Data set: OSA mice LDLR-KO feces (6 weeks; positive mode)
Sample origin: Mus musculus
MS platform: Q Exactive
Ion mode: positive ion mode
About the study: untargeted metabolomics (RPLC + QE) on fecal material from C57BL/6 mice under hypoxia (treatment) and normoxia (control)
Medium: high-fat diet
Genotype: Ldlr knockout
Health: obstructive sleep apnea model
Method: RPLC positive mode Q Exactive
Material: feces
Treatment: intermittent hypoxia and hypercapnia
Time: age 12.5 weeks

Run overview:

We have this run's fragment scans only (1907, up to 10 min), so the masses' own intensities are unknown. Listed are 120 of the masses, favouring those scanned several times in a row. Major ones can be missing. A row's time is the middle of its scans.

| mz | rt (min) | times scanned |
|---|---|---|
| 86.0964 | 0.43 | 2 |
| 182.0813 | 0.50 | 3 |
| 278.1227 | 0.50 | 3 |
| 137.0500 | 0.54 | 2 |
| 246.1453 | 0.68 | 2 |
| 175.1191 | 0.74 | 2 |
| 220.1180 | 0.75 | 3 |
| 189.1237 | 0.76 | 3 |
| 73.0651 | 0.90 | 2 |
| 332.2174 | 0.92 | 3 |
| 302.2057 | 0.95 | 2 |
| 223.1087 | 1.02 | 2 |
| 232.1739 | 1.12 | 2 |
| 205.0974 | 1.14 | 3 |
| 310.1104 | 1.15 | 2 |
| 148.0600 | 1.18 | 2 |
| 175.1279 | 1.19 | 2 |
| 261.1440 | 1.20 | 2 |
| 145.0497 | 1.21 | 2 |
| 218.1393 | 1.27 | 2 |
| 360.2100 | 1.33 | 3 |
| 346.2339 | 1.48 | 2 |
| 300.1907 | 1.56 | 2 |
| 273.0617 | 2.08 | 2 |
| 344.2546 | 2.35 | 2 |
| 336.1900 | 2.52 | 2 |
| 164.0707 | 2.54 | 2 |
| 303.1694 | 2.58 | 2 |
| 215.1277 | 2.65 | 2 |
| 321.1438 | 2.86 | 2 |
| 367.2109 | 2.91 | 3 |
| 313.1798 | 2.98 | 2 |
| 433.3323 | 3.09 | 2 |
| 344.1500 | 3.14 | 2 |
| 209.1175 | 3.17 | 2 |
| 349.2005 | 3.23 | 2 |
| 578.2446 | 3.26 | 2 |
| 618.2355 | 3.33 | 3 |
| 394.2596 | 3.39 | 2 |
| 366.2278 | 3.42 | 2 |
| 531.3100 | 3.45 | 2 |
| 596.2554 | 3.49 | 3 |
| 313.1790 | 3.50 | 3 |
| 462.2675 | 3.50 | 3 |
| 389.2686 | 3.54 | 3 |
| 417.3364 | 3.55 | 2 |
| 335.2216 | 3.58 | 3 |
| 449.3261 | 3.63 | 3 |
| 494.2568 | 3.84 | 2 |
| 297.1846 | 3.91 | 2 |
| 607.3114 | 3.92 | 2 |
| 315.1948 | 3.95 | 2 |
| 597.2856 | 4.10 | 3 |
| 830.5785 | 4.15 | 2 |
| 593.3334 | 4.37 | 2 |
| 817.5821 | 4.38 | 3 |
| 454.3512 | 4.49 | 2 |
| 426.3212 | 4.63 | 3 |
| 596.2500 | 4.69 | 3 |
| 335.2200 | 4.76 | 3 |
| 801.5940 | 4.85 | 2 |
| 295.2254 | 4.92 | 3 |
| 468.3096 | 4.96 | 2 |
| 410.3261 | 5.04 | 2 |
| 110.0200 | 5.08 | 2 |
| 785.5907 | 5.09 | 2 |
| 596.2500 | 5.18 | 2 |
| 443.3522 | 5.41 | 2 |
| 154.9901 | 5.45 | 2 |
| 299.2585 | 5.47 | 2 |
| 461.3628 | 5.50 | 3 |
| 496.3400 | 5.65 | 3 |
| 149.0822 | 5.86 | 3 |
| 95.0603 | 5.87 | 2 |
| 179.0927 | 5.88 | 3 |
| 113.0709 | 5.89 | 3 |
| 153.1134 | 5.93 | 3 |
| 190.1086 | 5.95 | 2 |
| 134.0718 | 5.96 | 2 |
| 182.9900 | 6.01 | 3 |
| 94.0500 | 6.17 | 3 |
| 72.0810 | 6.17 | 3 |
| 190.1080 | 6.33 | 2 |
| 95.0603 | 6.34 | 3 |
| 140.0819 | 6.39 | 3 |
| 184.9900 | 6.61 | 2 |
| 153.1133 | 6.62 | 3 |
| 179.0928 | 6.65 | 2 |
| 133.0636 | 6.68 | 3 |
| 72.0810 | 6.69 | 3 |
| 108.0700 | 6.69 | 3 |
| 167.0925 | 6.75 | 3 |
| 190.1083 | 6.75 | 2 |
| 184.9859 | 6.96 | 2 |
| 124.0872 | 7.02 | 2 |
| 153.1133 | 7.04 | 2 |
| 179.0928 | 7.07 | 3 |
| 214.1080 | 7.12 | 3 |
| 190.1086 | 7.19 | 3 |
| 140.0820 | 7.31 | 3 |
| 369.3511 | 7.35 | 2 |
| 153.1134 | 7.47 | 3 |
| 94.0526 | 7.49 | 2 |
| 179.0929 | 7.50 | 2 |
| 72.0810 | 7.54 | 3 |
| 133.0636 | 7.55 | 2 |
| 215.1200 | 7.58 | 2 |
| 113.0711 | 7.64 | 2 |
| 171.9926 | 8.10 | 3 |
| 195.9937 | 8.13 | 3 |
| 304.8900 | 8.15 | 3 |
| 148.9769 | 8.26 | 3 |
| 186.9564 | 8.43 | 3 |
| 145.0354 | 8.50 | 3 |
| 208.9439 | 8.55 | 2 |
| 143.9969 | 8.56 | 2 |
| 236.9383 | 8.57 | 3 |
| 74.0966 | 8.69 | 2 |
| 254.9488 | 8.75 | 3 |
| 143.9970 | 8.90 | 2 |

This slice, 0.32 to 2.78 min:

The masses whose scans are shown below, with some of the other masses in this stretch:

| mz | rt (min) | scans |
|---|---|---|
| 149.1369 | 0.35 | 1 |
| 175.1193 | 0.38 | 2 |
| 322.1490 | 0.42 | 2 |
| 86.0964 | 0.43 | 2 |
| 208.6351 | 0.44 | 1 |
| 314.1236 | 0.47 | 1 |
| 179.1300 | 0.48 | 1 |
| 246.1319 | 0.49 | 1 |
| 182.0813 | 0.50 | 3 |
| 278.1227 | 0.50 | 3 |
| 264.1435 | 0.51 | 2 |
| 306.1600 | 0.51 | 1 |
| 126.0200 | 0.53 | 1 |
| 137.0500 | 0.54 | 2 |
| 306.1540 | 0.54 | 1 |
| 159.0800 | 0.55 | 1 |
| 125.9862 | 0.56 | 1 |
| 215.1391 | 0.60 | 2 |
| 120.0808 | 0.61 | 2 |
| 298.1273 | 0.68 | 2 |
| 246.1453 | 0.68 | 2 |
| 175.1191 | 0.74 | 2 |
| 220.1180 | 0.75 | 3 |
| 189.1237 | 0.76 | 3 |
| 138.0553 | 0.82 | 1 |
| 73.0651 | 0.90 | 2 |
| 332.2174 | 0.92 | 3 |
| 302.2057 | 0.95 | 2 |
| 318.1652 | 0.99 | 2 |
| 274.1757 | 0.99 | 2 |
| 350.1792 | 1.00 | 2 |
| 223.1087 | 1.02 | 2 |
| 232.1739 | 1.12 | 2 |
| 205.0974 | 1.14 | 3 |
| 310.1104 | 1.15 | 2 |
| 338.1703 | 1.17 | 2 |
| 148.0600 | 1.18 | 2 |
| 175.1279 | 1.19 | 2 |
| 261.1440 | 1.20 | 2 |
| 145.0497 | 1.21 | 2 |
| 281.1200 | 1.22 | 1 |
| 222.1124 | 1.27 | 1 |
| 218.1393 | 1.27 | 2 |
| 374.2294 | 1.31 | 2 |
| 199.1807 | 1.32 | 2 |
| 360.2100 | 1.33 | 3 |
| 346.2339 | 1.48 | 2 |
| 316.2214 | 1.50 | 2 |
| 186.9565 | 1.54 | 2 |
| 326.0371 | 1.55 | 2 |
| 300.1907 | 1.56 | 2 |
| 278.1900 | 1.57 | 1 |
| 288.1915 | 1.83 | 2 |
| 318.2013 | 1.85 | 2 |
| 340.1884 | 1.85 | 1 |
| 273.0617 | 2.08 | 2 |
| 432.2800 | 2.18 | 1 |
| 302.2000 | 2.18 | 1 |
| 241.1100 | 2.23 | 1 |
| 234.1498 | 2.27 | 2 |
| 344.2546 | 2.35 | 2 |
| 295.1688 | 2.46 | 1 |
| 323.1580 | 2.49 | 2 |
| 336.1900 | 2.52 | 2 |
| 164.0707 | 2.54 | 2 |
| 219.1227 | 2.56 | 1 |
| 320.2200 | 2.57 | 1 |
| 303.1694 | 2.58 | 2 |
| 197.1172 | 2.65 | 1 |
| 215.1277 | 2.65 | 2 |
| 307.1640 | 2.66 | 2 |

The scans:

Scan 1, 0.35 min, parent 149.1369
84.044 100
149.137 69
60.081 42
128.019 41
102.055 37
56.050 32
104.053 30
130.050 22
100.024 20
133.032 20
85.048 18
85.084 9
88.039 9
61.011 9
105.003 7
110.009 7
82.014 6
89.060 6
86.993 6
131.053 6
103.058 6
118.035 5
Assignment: No annotation.

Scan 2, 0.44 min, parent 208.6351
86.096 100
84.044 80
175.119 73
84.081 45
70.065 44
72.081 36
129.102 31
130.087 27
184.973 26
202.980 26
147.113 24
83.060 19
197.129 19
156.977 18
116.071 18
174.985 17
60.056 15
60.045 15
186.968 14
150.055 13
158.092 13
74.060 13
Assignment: Unassigned.

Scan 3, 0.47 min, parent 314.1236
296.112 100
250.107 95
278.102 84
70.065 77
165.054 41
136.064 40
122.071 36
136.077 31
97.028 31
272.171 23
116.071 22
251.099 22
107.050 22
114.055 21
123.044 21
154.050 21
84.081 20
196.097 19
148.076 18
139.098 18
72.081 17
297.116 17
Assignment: Ion C14H20NO7+, likely [M+H]+ of C14H19NO7; structure open. Likely class: Carboxylic acids and derivatives.
Peak assignments:
  70.065 C4H8N+
  72.081 C4H10N+
  84.081 C5H10N+
  97.028 C5H5O2+
  107.050 C7H7O+
  114.055 C5H8NO2+
  116.071 C5H10NO2+ (C9H10O5 lost)
  123.044 C7H7O2+ (C7H13NO5 lost)
  148.076 C9H10NO+ (C5H10O6 lost)
  154.050 C7H8NO3+ (C7H12O4 lost)
  165.054 C9H9O3+ (C5H11NO4 lost)
  196.097 C10H14NO3+ (C4H6O4 lost)
  250.107 C13H16NO4+ (CH2O2 + H2O lost)
  278.102 C14H16NO5+ (2 H2O lost)
  296.112 C14H18NO6+ (H2O lost)
Ranked candidates for C14H19NO7 [M+H]+:
  O=C(O)C(Cc1ccc(O)cc1)NCC1(O)OCC(O)C1O (in silico) 17%
  not listed 83%

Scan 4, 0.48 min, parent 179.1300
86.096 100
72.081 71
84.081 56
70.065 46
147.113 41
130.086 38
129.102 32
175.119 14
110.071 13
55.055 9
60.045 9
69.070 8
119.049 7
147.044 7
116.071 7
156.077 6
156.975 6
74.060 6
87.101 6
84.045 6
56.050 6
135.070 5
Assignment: By mass alone: 86.096 C5H12N+, 84.081 C5H10N+, 72.081 C4H10N+, 70.065 C4H8N+, 56.050 C3H6N+.

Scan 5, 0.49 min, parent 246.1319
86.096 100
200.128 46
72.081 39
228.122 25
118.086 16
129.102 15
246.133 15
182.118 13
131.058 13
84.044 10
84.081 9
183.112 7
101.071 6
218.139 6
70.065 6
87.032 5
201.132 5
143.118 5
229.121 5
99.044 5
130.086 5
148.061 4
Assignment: Ion C11H20NO5+, likely [M+H]+ of C11H19NO5; structure open. Likely class: Carboxylic acids and derivatives.
Peak assignments:
  70.065 C4H8N+ (C7H12O5 lost)
  72.081 C4H10N+ (C7H10O5 lost)
  84.044 C4H6NO+ (C7H14O4 lost)
  84.081 C5H10N+ (C6H10O5 lost)
  86.096 C5H12N+ (C6H8O5 lost)
  99.044 C5H7O2+ (C6H13NO3 lost)
  118.086 C5H12NO2+ (C6H8O3 lost)
  130.086 C6H12NO2+ (C5H8O3 lost)
  148.061 C5H10NO4+ (C6H10O lost)
  182.118 C10H16NO2+ (CH2O2 + H2O lost)
  200.128 C10H18NO3+ (CH2O2 lost)
  218.139 C10H20NO4+ (CO lost)
  228.122 C11H18NO4+ (H2O lost)
  246.133 C11H20NO5+ precursor

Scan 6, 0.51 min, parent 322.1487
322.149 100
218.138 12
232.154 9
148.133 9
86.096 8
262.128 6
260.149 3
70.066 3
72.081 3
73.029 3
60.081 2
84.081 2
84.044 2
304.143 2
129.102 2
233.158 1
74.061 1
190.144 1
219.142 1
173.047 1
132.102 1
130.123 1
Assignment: Tentative composition C13H24NO8+.
Peak assignments:
  60.081 C3H10N+
  70.066 C4H8N+
  72.081 C4H10N+
  73.029 C3H5O2+
  74.061 C3H8NO+
  84.044 C4H6NO+
  84.081 C5H10N+
  86.096 C5H12N+
  130.123 C7H16NO+ (C6H8O7 lost)
  132.102 C6H14NO2+ (C7H10O6 lost)
  148.133 C7H18NO2+ (C6H6O6 lost)
  190.144 C9H20NO3+ (C4H4O5 lost)
  218.138 C10H20NO4+ (C3H4O4 lost)
  232.154 C11H22NO4+ (C2H2O4 lost)
  260.149 C12H22NO5+ (CH2O3 lost)
  262.128 C11H20NO6+ (C2H4O2 lost)
  322.149 C13H24NO8+ precursor

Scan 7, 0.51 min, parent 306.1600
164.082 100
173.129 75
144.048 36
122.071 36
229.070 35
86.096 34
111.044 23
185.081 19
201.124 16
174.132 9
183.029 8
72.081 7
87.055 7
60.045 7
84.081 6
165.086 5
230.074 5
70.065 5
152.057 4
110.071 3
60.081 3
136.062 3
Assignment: By mass alone: 87.055 C3H7N2O+, 86.096 C5H12N+, 84.081 C5H10N+, 72.081 C4H10N+, 60.045 C2H6NO+.

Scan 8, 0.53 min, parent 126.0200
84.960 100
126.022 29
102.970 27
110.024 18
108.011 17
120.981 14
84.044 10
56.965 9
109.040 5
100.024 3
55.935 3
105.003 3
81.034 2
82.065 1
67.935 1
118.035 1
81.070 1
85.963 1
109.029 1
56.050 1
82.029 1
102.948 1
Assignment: Ion C2H8NO3S+, likely [M+H]+ of C2H7NO3S; structure open. Some main peaks are unassigned, so the spectrum may be mixed.

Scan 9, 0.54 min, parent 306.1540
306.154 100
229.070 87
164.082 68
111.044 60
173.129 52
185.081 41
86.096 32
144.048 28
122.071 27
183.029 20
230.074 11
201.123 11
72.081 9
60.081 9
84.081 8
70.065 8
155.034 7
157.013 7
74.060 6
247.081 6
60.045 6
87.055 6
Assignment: Tentative composition C13H24NO7+. A better scan would help confirm this.
Peak assignments:
  60.045 C2H6NO+
  60.081 C3H10N+
  70.065 C4H8N+
  72.081 C4H10N+
  74.060 C3H8NO+
  84.081 C5H10N+
  86.096 C5H12N+
  111.044 C6H7O2+ (C7H17NO5 lost)
  155.034 C7H7O4+
  157.013 C6H5O5+
  185.081 C9H13O4+ (C4H11NO3 lost)
  229.070 C10H13O6+
  247.081 C10H15O7+ (C3H9N lost)
  306.154 C13H24NO7+ precursor

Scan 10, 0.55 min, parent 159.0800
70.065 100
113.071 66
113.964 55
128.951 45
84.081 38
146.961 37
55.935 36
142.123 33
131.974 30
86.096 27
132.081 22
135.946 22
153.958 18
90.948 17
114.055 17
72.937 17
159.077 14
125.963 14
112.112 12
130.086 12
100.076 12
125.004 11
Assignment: By mass alone: 112.112 C7H14N+, 86.096 C5H12N+, 84.081 C5H10N+.

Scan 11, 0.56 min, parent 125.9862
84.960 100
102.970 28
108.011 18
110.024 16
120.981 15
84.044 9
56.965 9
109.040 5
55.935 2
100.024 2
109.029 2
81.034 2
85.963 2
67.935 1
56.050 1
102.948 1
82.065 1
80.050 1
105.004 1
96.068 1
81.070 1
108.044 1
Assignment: Probably not a sample metabolite as such: calcium adduct ion, CaC3H4NO2+.

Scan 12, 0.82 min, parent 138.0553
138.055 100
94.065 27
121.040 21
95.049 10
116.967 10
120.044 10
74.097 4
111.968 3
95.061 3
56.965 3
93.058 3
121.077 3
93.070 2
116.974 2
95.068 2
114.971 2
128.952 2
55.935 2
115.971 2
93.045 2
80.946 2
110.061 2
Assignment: The ion is C7H8NO2+.
Peak assignments:
  94.065 C6H8N+ (CO2 lost)
  95.049 C6H7O+ (HNCO lost)
  110.061 C6H8NO+ (CO lost)
  120.044 C7H6NO+ (H2O lost)
  138.055 C7H8NO2+ precursor

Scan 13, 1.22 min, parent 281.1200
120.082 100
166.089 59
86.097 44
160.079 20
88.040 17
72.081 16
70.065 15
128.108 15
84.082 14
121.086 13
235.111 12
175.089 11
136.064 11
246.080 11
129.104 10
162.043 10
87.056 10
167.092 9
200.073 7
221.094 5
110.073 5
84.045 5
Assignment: By mass alone: 88.040 C3H6NO2+, 87.056 C3H7N2O+, 86.097 C5H12N+, 84.082 C5H10N+, 72.081 C4H10N+, 70.065 C4H8N+.

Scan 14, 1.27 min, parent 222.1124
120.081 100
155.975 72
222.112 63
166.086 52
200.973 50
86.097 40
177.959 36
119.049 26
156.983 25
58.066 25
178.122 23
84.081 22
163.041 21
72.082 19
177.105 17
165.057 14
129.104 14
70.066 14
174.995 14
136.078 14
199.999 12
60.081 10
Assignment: Ion C12H16NO3+, likely [M+H]+ of C12H15NO3; structure open.
Peak assignments:
  58.066 C3H8N+ (C9H8O3 lost)
  60.081 C3H10N+ (C9H6O3 lost)
  70.066 C4H8N+ (C8H8O3 lost)
  72.082 C4H10N+ (C8H6O3 lost)
  84.081 C5H10N+ (C7H6O3 lost)
  86.097 C5H12N+ (C7H4O3 lost)
  119.049 C8H7O+ (C4H9NO2 lost)
  120.081 C8H10N+ (C4H6O3 lost)
  166.086 C9H12NO2+ (C3H4O lost)
  178.122 C11H16NO+ (CO2 lost)
  222.112 C12H16NO3+ precursor
Ranked candidates for C12H15NO3 [M+H]+:
  3-phenyl-2-(propanoylamino)propanoic acid, CCC(=O)NC(Cc1ccccc1)C(=O)O 16%
  not listed 84%

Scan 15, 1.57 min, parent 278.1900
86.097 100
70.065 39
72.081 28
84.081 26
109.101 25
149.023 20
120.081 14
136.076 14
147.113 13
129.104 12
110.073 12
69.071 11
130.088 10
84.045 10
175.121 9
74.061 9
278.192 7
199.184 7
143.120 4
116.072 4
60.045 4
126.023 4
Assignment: Ranked ion formulas (unconfirmed): C20H24N+, score 0.71. If right, neutral C20H23N, [M+H]+. If C20H24N+: peaks explained: 120.081 C8H10N+, 109.101 C8H13+, 86.097 C5H12N+, 84.081 C5H10N+, 72.081 C4H10N+, 70.065 C4H8N+, 69.071 C5H9+.

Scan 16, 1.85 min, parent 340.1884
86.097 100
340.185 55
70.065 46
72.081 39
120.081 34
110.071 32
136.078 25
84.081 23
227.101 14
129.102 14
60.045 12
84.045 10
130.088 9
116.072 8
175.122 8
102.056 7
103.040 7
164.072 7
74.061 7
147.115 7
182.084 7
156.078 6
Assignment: By mass alone: 120.081 C8H10N+, 102.056 C4H8NO2+, 86.097 C5H12N+, 84.081 C5H10N+, 84.045 C4H6NO+, 74.061 C3H8NO+, 72.081 C4H10N+, 70.065 C4H8N+, 60.045 C2H6NO+. Ranked ion formulas (unconfirmed): C16H26N3O5+, score 0.09.

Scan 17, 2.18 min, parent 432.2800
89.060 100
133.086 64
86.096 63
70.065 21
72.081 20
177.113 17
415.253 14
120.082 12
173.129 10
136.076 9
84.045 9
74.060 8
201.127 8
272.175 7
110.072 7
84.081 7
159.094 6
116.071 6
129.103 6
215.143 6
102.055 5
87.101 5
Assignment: The ion is C18H42NO10+. Likely class: Organooxygen compounds.
Peak assignments:
  89.060 C4H9O2+
  133.086 C6H13O3+
  177.113 C8H17O4+
  201.127 C14H17O+
  215.143 C15H19O+
  415.253 C18H39O10+ (NH3 lost)

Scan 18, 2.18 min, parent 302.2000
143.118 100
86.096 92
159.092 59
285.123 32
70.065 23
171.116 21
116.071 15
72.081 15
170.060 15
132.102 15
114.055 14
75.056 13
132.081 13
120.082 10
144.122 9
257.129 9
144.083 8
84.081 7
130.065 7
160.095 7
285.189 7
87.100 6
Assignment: By mass alone: 86.096 C5H12N+, 84.081 C5H10N+, 75.056 C2H7N2O+, 72.081 C4H10N+, 70.065 C4H8N+.

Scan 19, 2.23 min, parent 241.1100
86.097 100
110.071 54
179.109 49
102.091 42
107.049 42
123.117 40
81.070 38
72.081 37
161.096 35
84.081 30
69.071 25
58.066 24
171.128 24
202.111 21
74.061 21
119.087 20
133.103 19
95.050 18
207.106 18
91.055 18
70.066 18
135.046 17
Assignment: By mass alone: 123.117 C9H15+, 95.050 C6H7O+, 91.055 C7H7+, 86.097 C5H12N+, 84.081 C5H10N+, 81.070 C6H9+, 74.061 C3H8NO+, 72.081 C4H10N+, 70.066 C4H8N+, 69.071 C5H9+, 58.066 C3H8N+.

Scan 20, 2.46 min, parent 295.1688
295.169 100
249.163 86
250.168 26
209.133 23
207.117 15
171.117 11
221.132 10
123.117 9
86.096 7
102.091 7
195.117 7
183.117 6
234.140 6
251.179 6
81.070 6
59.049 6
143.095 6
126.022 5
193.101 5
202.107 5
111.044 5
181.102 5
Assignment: The ion is C20H23O2+.
Peak assignments:
  59.049 C3H7O+
  81.070 C6H9+
  111.044 C6H7O2+ (C14H16 lost)
  123.117 C9H15+ (C11H8O2 lost)
  171.117 C13H15+ (C7H8O2 lost)
  181.102 C14H13+ (C6H10O2 lost)
  183.117 C14H15+ (C6H8O2 lost)
  193.101 C15H13+ (C5H10O2 lost)
  195.117 C15H15+ (C5H8O2 lost)
  207.117 C16H15+ (C4H8O2 lost)
  209.133 C16H17+ (C4H6O2 lost)
  221.132 C17H17+ (C3H6O2 lost)
  249.163 C19H21+ (CH2O2 lost)
  251.179 C19H23+ (CO2 lost)
  295.169 C20H23O2+ precursor
Ranked candidates for C20H22O2 [M+H]+:
  C=C(C)c1ccc2c(c1)CCC1C3=C(CCC21C)C(=O)OC3 24%
  MF-EA-705alpha, C=CC=Cc1cc(C)ccc1C(C)=CC=CC=CCC(=O)O 4%
  not listed 72%

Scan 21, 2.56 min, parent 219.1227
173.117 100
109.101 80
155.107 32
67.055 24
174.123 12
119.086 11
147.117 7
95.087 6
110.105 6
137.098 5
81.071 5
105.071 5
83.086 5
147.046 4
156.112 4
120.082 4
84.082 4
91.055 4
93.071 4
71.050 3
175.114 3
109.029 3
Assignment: Ion C10H19O5+, likely [M+H]+ of C10H18O5; structure open.
Peak assignments:
  67.055 C5H7+ (C5H12O5 lost)
  81.071 C6H9+ (C4H10O5 lost)
  83.086 C6H11+ (C4H8O5 lost)
  95.087 C7H11+ (C3H8O5 lost)
  105.071 C8H9+
  109.101 C8H13+ (C2H6O5 lost)
  119.086 C9H11+
  155.107 C9H15O2+ (CH2O2 + H2O lost)
  173.117 C9H17O3+ (CH2O2 lost)
Ranked candidates for C10H18O5 [M+H]+:
  2-Hydroxydecanedioic acid, O=C(O)CCCCCCCC(O)C(=O)O 44%
  not listed 56%

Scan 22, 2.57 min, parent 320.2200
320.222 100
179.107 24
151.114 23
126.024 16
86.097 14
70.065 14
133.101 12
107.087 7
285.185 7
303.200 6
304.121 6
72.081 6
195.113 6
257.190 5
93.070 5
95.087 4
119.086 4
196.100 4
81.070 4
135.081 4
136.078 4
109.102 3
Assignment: The ion is C19H30NO3+.
Peak assignments:
  70.065 C4H8N+
  72.081 C4H10N+
  81.070 C6H9+
  86.097 C5H12N+
  93.070 C7H9+
  95.087 C7H11+
  107.087 C8H11+
  109.102 C8H13+
  119.086 C9H11+
  133.101 C10H13+ (C9H17NO3 lost)
  135.081 C9H11O+ (C10H19NO2 lost)
  179.107 C11H15O2+ (C8H15NO lost)
  257.190 C18H25O+ (CH5NO2 lost)
  285.185 C19H25O2+ (H2O + NH3 lost)
  320.222 C19H30NO3+ precursor

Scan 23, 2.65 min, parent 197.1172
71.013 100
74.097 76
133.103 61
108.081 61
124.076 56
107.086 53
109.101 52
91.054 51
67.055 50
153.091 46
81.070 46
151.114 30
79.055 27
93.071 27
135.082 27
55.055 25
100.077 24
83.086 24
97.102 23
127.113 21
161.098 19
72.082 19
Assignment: The ion is C11H17O3+.
Peak assignments:
  55.055 C4H7+ (C7H10O3 lost)
  67.055 C5H7+ (C6H10O3 lost)
  71.013 C3H3O2+ (C8H14O lost)
  79.055 C6H7+ (C5H10O3 lost)
  81.070 C6H9+ (C5H8O3 lost)
  83.086 C6H11+ (C5H6O3 lost)
  91.054 C7H7+ (C4H10O3 lost)
  93.071 C7H9+ (C4H8O3 lost)
  97.102 C7H13+ (C4H4O3 lost)
  107.086 C8H11+ (C3H6O3 lost)
  109.101 C8H13+ (C3H4O3 lost)
  153.091 C9H13O2+ (C2H4O lost)

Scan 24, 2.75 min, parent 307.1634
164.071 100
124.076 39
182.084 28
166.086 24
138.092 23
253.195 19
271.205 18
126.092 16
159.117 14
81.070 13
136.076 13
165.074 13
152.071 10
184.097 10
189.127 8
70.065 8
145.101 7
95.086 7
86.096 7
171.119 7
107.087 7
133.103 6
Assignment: Tentative composition C16H23N2O4+. A better scan would help confirm this.
Peak assignments:
  70.065 C4H8N+
  81.070 C6H9+
  86.096 C5H12N+
  95.086 C7H11+
  107.087 C8H11+
  124.076 C7H10NO+ (C9H13NO3 lost)
  126.092 C7H12NO+ (C9H11NO3 lost)
  136.076 C8H10NO+ (C8H13NO3 lost)
  138.092 C8H12NO+ (C8H11NO3 lost)
  145.101 C11H13+ (C5H10N2O4 lost)
  152.071 C8H10NO2+ (C8H13NO2 lost)
  159.117 C12H15+ (C4H8N2O4 lost)
  164.071 C9H10NO2+ (C7H13NO2 lost)
  166.086 C9H12NO2+ (C7H11NO2 lost)
  184.097 C9H14NO3+ (C7H9NO lost)
  189.127 C13H17O+ (C3H6N2O3 lost)

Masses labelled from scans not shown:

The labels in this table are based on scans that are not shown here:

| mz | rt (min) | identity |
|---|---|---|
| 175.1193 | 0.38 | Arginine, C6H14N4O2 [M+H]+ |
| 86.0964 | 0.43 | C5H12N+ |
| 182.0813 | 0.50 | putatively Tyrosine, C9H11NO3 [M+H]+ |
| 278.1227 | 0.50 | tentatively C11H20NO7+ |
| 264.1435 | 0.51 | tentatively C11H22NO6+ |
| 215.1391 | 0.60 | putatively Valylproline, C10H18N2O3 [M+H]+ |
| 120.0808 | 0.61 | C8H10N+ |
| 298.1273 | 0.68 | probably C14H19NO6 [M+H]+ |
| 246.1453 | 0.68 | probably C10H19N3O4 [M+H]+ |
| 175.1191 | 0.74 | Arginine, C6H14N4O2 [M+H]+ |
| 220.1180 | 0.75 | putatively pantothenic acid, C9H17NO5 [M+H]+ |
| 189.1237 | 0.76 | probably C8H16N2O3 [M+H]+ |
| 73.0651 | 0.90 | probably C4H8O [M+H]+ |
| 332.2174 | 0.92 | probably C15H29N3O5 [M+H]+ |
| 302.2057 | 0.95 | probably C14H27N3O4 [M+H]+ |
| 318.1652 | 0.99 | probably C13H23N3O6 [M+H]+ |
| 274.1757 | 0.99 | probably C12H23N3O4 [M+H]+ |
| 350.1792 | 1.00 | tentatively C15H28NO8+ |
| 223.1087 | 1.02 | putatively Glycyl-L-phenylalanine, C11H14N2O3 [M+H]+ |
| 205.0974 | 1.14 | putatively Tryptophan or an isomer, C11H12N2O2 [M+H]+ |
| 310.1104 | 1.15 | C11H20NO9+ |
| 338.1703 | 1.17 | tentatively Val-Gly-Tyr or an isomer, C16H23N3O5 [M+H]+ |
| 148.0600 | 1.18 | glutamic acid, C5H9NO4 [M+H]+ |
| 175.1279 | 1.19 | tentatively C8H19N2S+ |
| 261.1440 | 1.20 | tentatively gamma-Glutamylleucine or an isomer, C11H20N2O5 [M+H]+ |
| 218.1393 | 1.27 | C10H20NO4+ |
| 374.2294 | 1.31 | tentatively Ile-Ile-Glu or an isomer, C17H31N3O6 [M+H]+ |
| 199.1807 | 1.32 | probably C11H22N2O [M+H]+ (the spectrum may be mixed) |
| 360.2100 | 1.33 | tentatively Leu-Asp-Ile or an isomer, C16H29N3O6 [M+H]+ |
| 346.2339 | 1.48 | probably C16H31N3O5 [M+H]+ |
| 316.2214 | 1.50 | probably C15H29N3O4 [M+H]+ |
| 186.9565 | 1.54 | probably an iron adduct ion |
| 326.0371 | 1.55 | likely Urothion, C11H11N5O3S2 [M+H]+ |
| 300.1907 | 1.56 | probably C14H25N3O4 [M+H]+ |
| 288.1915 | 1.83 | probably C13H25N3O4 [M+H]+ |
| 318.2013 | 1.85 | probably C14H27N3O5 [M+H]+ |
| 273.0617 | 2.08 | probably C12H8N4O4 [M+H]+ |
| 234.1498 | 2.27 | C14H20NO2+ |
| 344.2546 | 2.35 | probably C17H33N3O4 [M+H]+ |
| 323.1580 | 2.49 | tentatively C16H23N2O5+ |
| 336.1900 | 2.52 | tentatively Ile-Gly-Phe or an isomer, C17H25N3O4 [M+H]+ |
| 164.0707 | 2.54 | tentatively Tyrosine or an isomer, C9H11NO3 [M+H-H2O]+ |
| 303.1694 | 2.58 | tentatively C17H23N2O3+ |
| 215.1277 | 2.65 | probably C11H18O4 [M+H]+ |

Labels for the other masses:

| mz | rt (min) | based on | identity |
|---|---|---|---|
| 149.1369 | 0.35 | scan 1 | no label |
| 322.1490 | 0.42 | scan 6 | tentatively C13H24NO8+ |
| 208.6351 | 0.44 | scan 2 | no label |
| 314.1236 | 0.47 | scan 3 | probably C14H19NO7 [M+H]+ |
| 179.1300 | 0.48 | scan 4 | no label |
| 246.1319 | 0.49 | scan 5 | probably C11H19NO5 [M+H]+ |
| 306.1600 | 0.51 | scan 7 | no label |
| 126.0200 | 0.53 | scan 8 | probably C2H7NO3S [M+H]+ (the spectrum may be mixed) |
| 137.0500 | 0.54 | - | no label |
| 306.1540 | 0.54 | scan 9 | tentatively C13H24NO7+ |
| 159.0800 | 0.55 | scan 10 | no label |
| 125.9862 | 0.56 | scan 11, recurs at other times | probably a calcium adduct ion (perhaps background, or a peak's tail) |
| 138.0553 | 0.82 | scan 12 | C7H8NO2+ |
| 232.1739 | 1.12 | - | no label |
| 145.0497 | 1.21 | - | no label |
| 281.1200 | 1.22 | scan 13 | no label |
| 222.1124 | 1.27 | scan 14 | probably C12H15NO3 [M+H]+ |
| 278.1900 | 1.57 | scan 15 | no label |
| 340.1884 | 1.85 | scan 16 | no label |
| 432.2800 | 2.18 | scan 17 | C18H42NO10+ |
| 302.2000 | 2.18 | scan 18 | no label |
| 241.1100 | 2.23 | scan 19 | no label |
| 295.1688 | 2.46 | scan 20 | C20H23O2+ |
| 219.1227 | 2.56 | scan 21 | probably C10H18O5 [M+H]+ |
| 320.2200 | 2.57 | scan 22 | C19H30NO3+ |
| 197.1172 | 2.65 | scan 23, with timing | probably [M+H-H2O]+ of the molecule that gives 215.1277 (C11H18O4) |
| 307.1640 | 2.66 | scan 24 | tentatively C16H23N2O4+ |

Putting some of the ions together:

- At 2.65 min, 2 masses probably come from one molecule, C11H18O4: 215.1277 [M+H]+ and 197.1172 [M+H-H2O]+.